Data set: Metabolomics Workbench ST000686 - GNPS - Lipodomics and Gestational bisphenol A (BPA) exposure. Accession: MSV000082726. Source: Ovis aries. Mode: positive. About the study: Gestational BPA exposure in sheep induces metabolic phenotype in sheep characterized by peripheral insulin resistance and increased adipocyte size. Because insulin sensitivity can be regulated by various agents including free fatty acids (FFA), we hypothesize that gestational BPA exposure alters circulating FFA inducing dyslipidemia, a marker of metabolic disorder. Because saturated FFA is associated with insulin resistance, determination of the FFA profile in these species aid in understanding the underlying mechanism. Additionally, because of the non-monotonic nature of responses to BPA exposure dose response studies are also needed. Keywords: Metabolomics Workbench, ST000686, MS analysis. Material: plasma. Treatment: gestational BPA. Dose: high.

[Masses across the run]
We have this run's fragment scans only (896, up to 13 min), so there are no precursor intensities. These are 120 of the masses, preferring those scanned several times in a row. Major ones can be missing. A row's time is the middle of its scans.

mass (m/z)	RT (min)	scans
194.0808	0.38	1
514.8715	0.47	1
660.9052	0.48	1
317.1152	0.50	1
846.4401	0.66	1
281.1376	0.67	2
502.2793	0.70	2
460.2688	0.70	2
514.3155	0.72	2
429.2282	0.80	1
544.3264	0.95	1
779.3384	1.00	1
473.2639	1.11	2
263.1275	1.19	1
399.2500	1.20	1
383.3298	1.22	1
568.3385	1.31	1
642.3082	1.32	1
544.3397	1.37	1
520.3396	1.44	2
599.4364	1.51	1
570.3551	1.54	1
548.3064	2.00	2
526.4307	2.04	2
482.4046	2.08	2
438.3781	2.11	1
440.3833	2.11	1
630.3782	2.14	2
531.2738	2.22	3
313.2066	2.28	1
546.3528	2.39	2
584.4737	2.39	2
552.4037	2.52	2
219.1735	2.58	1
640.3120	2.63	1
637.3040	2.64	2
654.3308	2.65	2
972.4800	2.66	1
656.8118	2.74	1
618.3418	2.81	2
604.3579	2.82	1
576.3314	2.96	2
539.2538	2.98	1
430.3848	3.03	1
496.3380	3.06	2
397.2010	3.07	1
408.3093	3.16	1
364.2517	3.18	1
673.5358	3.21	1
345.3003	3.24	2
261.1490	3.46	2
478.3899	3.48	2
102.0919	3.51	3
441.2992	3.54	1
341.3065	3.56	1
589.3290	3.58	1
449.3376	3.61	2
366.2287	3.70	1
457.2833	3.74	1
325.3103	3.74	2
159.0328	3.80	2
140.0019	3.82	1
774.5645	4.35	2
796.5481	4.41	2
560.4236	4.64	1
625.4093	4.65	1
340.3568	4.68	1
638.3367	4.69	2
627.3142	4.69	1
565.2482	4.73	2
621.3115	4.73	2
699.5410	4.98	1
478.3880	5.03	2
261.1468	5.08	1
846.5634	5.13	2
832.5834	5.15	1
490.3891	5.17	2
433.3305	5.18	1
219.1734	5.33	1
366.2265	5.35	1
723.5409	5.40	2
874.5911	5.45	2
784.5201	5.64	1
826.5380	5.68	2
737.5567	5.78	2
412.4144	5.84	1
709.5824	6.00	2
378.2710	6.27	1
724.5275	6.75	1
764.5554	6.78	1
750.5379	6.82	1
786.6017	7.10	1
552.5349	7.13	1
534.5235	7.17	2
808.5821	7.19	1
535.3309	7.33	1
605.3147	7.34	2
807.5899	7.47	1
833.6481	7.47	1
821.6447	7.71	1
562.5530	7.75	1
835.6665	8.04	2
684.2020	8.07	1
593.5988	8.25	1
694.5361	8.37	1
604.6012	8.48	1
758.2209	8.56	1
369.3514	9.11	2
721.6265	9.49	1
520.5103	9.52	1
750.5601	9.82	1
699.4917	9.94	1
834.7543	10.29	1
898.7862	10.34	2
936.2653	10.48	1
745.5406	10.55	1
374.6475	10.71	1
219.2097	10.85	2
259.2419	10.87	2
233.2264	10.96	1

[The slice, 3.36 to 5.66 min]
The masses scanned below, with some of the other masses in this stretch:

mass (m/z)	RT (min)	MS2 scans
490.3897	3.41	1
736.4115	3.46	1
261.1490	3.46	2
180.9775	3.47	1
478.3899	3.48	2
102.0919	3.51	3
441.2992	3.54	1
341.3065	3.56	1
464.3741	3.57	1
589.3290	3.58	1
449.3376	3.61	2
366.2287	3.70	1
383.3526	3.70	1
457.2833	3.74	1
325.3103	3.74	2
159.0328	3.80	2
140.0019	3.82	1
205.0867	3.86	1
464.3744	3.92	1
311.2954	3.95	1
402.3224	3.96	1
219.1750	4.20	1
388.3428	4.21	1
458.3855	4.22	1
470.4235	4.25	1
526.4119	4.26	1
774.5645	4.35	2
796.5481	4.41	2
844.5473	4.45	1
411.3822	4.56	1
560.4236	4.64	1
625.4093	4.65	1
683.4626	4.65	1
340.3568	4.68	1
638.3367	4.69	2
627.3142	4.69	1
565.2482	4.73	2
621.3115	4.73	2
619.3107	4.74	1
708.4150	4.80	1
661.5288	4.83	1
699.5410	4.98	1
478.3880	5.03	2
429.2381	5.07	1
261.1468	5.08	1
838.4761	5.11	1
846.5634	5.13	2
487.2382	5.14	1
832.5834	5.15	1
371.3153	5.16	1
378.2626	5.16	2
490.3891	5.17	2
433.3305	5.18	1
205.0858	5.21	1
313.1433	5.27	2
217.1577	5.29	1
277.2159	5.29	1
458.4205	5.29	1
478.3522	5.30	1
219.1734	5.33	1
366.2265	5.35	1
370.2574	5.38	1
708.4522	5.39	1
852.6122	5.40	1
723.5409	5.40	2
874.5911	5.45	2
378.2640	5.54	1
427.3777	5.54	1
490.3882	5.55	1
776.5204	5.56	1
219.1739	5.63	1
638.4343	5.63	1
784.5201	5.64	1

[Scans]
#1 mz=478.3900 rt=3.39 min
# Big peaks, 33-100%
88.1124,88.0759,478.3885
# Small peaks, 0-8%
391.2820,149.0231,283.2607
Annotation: Best ion formula, uncertain: C29H52NO4+. Confidence 0.87.
Assigned peaks: 88.0759: C4H10NO+; 88.1124: C5H14N+; 478.3885: C29H52NO4+ precursor

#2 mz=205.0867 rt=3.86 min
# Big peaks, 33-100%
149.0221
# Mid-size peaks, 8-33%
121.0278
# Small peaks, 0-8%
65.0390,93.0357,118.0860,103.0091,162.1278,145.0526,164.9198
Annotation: [M+H-H2O]+ of C12H14O4; probably Monobutyl phthalate, CCCCOC(=O)c1ccccc1C(=O)O or a near isomer. Confidence 0.80.
Assigned peaks: 121.0278: C7H5O2+ (loss of C5H8O); 149.0221: C8H5O3+ (loss of C4H8)
Structure candidates for C12H14O4 [M+H-H2O]+, most likely first: Monobutyl phthalate, CCCCOC(=O)c1ccccc1C(=O)O, p=38%; something else, p=62%

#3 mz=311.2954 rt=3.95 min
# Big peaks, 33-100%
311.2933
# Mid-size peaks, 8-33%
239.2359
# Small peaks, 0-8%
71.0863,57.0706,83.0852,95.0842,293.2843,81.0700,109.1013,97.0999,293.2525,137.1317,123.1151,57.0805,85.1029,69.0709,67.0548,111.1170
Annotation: Composition C20H39O2+; not identified further. Confidence 0.99.
Assigned peaks: 57.0706: C4H9+; 67.0548: C5H7+; 71.0863: C5H11+; 81.0700: C6H9+; 83.0852: C6H11+; 95.0842: C7H11+; 97.0999: C7H13+; 109.1013: C8H13+; 111.1170: C8H15+; 137.1317: C10H17+; 239.2359: C16H31O+ (loss of C4H8O); 293.2843: C20H37O+ (loss of H2O); 311.2933: C20H39O2+ precursor

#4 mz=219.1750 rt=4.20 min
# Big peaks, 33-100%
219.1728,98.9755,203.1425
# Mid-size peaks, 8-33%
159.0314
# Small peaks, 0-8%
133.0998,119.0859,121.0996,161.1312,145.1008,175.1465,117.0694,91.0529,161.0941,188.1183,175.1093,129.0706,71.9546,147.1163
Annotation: Composition C15H23O+; not identified further.

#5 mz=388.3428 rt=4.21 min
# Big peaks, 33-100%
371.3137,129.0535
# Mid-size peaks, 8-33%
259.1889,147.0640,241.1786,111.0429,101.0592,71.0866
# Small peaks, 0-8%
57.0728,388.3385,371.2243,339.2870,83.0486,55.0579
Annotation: Composition C22H46NO4+; not identified further. Confidence 1.00.
Assigned peaks: 101.0592: C5H9O2+; 111.0429: C6H7O2+; 129.0535: C6H9O3+; 147.0640: C6H11O4+; 259.1889: C14H27O4+; 371.3137: C22H43O4+ (loss of NH3); 388.3385: C22H46NO4+ precursor

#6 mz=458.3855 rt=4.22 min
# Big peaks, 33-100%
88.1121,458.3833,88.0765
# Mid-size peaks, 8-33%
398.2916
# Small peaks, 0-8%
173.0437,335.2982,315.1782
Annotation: Tentative formulas, best first: C26H52NO5+ 0.55. Assuming C26H52NO5+: fragment formulas: 173.0437 C7H9O5+, 88.1121 C5H14N+, 88.0765 C4H10NO+. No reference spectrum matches.

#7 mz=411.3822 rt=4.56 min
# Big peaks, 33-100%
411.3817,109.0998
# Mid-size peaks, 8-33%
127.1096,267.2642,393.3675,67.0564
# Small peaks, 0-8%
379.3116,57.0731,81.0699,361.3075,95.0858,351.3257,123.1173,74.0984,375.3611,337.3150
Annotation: Composition C26H51O3+; not identified further. This scan alone may not settle the call. Confidence 0.90.
Assigned peaks: 81.0699: C6H9+; 109.0998: C8H13+; 411.3817: C26H51O3+ precursor

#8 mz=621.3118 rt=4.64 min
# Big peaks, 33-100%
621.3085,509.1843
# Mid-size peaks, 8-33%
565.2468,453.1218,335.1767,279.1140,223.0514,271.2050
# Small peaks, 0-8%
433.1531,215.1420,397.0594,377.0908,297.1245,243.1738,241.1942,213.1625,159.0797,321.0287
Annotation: Ion C33H51O7P2+, likely [M+H]+ of C33H50O7P2; structure open. Confidence 0.95.
Assigned peaks: 215.1420: C15H19O+; 223.0514: C11H12O3P+; 271.2050: C19H27O+; 377.0908: C15H23O7P2+; 397.0594: C17H19O7P2+; 433.1531: C19H31O7P2+; 453.1218: C21H27O7P2+; 509.1843: C25H35O7P2+; 565.2468: C29H43O7P2+ (loss of C4H8); 621.3085: C33H51O7P2+ precursor

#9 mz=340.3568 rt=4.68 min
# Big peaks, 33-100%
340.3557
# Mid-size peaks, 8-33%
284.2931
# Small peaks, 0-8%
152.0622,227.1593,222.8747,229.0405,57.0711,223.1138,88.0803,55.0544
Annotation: Composition C22H46NO+; not identified further. Confidence 0.97.
Assigned peaks: 284.2931: C18H38NO+ (loss of C4H8); 340.3557: C22H46NO+ precursor

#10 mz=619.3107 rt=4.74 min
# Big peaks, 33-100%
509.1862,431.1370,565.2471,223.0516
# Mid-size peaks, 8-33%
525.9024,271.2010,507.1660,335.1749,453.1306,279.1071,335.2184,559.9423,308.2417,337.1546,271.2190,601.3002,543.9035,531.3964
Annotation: Losses from the precursor: H2O to 601.3002. No confident formula. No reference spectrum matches.

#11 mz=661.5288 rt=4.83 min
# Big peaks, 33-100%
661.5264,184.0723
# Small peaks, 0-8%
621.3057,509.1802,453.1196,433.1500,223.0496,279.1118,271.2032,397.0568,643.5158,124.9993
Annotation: sphingomyelin; SM 31:1;O2; C36H73N2O6P; [M+H]+. Only the total of carbons and double bonds is known.
Assigned peaks: 184.0723: C5H15NO4P+; 661.5264: C36H74N2O6P+ precursor

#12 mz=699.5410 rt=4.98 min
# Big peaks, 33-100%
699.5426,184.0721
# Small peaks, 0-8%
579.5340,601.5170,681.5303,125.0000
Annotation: sphingomyelin; SM 34:3;O2; C39H75N2O6P; [M+H]+.
Assigned peaks: 184.0721: C5H15NO4P+; 699.5426: C39H76N2O6P+ precursor

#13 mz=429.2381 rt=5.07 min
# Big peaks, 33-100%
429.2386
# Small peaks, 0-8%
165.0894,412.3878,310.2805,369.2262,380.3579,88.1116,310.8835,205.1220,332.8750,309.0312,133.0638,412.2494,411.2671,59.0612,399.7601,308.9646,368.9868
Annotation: Fragments with one fitting formula: 88.1116 C5H14N+, 59.0612 C2H7N2+. No confident formula. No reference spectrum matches.

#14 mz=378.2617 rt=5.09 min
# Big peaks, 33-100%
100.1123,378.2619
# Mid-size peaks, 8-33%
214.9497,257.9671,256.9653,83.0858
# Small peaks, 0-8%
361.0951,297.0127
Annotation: Ion C22H36NO4+, likely [M+H]+ of C22H35NO4; structure open. Confidence 0.92.
Assigned peaks: 83.0858: C6H11+; 100.1123: C6H14N+; 378.2619: C22H36NO4+ precursor

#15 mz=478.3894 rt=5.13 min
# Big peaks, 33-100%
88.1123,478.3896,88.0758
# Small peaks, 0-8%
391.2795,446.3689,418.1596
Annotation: Best ion formula, uncertain: C29H52NO4+. Confidence 0.87.
Assigned peaks: 88.0758: C4H10NO+; 88.1123: C5H14N+; 478.3896: C29H52NO4+ precursor

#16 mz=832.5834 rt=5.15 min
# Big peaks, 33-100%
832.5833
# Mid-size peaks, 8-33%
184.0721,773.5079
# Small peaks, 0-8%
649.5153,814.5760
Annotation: Ion C48H83NO8P+, likely [M+H]+ of C48H82NO8P; structure open. Confidence 0.93. Class: Glycerophospholipids.
Assigned peaks: 184.0721: C5H15NO4P+; 773.5079: C45H74O8P+ (loss of C3H9N); 814.5760: C48H81NO7P+ (loss of H2O); 832.5833: C48H83NO8P+ precursor

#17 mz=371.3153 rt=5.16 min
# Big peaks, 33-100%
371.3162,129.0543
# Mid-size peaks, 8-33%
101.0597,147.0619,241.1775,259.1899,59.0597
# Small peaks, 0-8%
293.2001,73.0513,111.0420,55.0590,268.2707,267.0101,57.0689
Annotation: Composition C22H43O4+; not identified further. This scan alone may not settle the call. Confidence 0.90.
Assigned peaks: 101.0597: C5H9O2+; 129.0543: C6H9O3+; 241.1775: C14H25O3+; 259.1899: C14H27O4+; 371.3162: C22H43O4+ precursor

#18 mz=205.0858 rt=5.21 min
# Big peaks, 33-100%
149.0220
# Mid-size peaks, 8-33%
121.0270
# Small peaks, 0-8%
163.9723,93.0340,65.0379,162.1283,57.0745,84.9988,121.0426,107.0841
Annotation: Composition C12H13O3+; not identified further. Confidence 1.00.
Assigned peaks: 93.0340: C6H5O+; 121.0270: C7H5O2+ (loss of C5H8O); 149.0220: C8H5O3+ (loss of C4H8)

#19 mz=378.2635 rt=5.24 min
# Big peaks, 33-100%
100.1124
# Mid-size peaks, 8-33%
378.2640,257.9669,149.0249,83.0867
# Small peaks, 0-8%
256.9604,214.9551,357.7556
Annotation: Ion C22H36NO4+, likely [M+H]+ of C22H35NO4; structure open. This scan alone may not settle the call. Confidence 0.79.
Assigned peaks: 100.1124: C6H14N+; 378.2640: C22H36NO4+ precursor
Structure candidates for C22H35NO4 [M+H]+, most likely first: CCCCCCCCOC(=O)c1ccccc1C(=O)OCCN(CC)CC, p=14%; something else, p=86%

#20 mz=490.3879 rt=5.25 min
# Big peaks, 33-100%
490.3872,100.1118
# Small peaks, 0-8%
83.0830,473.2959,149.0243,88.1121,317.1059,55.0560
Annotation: Ion C30H52NO4+, likely [M+H]+ of C30H51NO4; structure open. Confidence 0.87.
Assigned peaks: 100.1118: C6H14N+; 490.3872: C30H52NO4+ precursor

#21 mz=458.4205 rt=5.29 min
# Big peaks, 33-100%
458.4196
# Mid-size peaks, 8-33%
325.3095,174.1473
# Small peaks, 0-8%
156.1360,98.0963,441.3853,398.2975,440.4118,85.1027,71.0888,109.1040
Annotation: Ion C27H56NO4+, likely [M+H]+ of C27H55NO4; structure open. Confidence 0.93.
Assigned peaks: 98.0963: C6H12N+; 174.1473: C9H20NO2+; 325.3095: C21H41O2+; 458.4196: C27H56NO4+ precursor
Structure candidates for C27H55NO4 [M+H]+, most likely first: CCCCCCCCCCCCCCCCCC(=O)OC(C)CN(CC(C)O)CC(C)O (in silico), p=10%; something else, p=90%

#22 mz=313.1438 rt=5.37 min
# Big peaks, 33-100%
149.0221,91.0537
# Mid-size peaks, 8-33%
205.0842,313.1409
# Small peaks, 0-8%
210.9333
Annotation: [M+H]+ of C19H20O4; probably Benzyl butyl phthalate, CCCCOC(=O)c1ccccc1C(=O)OCc1ccccc1 or a near isomer. Confidence 0.81.
Assigned peaks: 91.0537: C7H7+; 149.0221: C8H5O3+; 205.0842: C12H13O3+; 313.1409: C19H21O4+ precursor
Structure candidates for C19H20O4 [M+H]+, most likely first: Benzyl butyl phthalate, CCCCOC(=O)c1ccccc1C(=O)OCc1ccccc1, p=45%; something else, p=55%

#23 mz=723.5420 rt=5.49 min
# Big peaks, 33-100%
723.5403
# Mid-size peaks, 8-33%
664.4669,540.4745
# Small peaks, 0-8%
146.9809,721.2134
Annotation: A weak lead: SM 34:2;O2, C39H77N2O6P, [M+Na]+. Confidence 0.56.
Assigned peaks: 664.4669: C36H68NNaO6P+ (loss of C3H9N); 723.5403: C39H77N2NaO6P+ precursor

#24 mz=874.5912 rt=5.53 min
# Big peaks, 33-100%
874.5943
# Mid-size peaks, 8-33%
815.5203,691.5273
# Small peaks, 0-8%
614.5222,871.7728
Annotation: Probably PC 40:5;O, C48H86NO9P, as [M+Na]+. Confidence 0.87.
Assigned peaks: 815.5203: C45H77NaO9P+ (loss of C3H9N); 874.5943: C48H86NNaO9P+ precursor

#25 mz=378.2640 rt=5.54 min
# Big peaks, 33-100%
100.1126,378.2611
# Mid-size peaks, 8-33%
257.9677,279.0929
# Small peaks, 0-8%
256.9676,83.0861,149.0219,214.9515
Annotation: Ion C22H36NO4+, likely [M+H]+ of C22H35NO4; structure open. Confidence 0.94.
Assigned peaks: 83.0861: C6H11+; 100.1126: C6H14N+; 149.0219: C8H5O3+; 378.2611: C22H36NO4+ precursor

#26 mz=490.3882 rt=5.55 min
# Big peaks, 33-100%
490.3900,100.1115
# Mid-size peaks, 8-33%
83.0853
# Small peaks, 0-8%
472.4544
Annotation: Best ion formula, uncertain: C30H52NO4+. Confidence 0.78.
Assigned peaks: 83.0853: C6H11+; 100.1115: C6H14N+; 490.3900: C30H52NO4+ precursor

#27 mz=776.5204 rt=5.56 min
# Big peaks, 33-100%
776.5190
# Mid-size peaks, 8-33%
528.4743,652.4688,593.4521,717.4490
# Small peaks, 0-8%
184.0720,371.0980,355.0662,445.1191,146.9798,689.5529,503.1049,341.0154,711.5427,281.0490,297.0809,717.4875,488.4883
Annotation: A weak lead: PC 34:4, C42H76NO8P, [M+Na]+. Confidence 0.66.
Assigned peaks: 717.4490: C39H67NaO8P+ (loss of C3H9N); 717.4875: C42H70O7P+; 776.5190: C42H76NNaO8P+ precursor

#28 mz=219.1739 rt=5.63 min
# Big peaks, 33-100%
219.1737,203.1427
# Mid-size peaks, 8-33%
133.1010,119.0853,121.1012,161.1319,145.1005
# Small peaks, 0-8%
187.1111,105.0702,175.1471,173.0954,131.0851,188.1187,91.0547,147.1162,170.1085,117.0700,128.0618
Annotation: Composition C15H23O+; not identified further. Confidence 1.00.
Assigned peaks: 91.0547: C7H7+; 105.0702: C8H9+; 117.0700: C9H9+; 119.0853: C9H11+; 121.1012: C9H13+ (loss of C6H10O); 131.0851: C10H11+ (loss of C5H12O); 133.1010: C10H13+ (loss of C5H10O); 145.1005: C11H13+ (loss of C4H10O); 147.1162: C11H15+ (loss of C4H8O); 161.1319: C12H17+ (loss of C3H6O); 175.1471: C13H19+ (loss of C2H4O); 203.1427: C14H19O+ (loss of CH4); 219.1737: C15H23O+ precursor

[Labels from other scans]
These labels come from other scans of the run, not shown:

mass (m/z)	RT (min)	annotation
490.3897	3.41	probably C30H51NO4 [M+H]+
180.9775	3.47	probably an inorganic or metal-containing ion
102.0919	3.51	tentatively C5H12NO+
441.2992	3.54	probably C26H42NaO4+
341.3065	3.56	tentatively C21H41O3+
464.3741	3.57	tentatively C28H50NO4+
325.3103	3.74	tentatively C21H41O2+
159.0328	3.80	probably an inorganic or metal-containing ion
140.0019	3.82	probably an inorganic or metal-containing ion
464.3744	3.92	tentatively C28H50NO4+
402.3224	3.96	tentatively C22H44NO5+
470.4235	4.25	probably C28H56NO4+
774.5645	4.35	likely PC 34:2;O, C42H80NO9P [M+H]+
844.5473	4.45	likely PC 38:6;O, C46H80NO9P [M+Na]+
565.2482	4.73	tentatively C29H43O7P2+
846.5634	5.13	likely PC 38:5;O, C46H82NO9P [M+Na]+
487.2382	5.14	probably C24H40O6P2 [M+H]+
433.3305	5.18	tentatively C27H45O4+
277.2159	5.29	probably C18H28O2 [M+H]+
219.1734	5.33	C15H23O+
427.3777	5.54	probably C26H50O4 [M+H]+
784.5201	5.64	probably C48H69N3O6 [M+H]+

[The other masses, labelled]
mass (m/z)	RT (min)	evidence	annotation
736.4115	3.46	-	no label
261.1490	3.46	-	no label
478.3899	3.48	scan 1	tentatively C29H52NO4+
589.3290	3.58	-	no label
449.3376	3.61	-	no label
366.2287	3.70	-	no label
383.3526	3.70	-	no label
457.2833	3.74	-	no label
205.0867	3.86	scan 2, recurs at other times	likely Monobutyl phthalate or an isomer, C12H14O4 [M+H-H2O]+, usually a lab contaminant (perhaps background, or a peak's tail)
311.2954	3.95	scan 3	C20H39O2+
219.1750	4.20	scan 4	probably C15H23O+
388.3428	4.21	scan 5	C22H46NO4+
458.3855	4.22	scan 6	no label
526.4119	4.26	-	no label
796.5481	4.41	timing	probably [M+Na]+ of the molecule that gives 774.5645 (likely PC 34:2;O)
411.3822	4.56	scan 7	probably C26H51O3+
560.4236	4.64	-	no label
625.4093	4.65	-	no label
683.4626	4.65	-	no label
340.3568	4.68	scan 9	C22H46NO+
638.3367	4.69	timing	probably [M+NH4]+ of the molecule that gives 621.3115 (C33H50O7P2)
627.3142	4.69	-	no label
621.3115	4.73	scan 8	probably C33H50O7P2 [M+H]+
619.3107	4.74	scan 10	no label
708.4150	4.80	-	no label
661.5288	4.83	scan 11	SM 31:1;O2, C36H73N2O6P [M+H]+
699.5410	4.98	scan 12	SM 34:3;O2, C39H75N2O6P [M+H]+
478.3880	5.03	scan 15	tentatively C29H52NO4+
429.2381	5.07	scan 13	no label
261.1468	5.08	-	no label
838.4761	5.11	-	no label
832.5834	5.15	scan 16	probably C48H82NO8P [M+H]+
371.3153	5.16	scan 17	probably C22H43O4+
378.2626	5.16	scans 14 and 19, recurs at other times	probably C22H35NO4 [M+H]+ (perhaps background, or a peak's tail)
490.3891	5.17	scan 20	probably C30H51NO4 [M+H]+
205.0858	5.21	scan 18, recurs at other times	C12H13O3+ (perhaps background, or a peak's tail)
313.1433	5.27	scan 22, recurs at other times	likely Benzyl butyl phthalate or an isomer, C19H20O4 [M+H]+, usually a lab contaminant (perhaps background, or a peak's tail)
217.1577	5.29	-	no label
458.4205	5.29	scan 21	probably C27H55NO4 [M+H]+
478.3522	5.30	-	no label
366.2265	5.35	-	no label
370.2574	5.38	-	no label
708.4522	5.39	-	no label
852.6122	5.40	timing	probably [M+H]+ of the molecule that gives 874.5911 (likely PC 40:5;O)
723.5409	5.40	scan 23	tentatively SM 34:2;O2, C39H77N2O6P [M+Na]+
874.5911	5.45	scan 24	likely PC 40:5;O, C48H86NO9P [M+Na]+
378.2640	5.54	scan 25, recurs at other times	probably C22H35NO4 [M+H]+ (perhaps background, or a peak's tail)
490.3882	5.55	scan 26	tentatively C30H52NO4+
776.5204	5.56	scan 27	tentatively PC 34:4, C42H76NO8P [M+Na]+
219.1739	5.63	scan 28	C15H23O+
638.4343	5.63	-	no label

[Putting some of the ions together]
- At 4.35 min, 2 masses probably come from one molecule, likely PC 34:2;O (C42H80NO9P): 774.5645 [M+H]+ and 796.5481 [M+Na]+.
- At 4.73 min, 2 masses probably come from one molecule, C33H50O7P2: 621.3115 [M+H]+ and 638.3367 [M+NH4]+.
- At 5.45 min, 2 masses probably come from one molecule, likely PC 40:5;O (C48H86NO9P): 874.5911 [M+Na]+ and 852.6122 [M+H]+.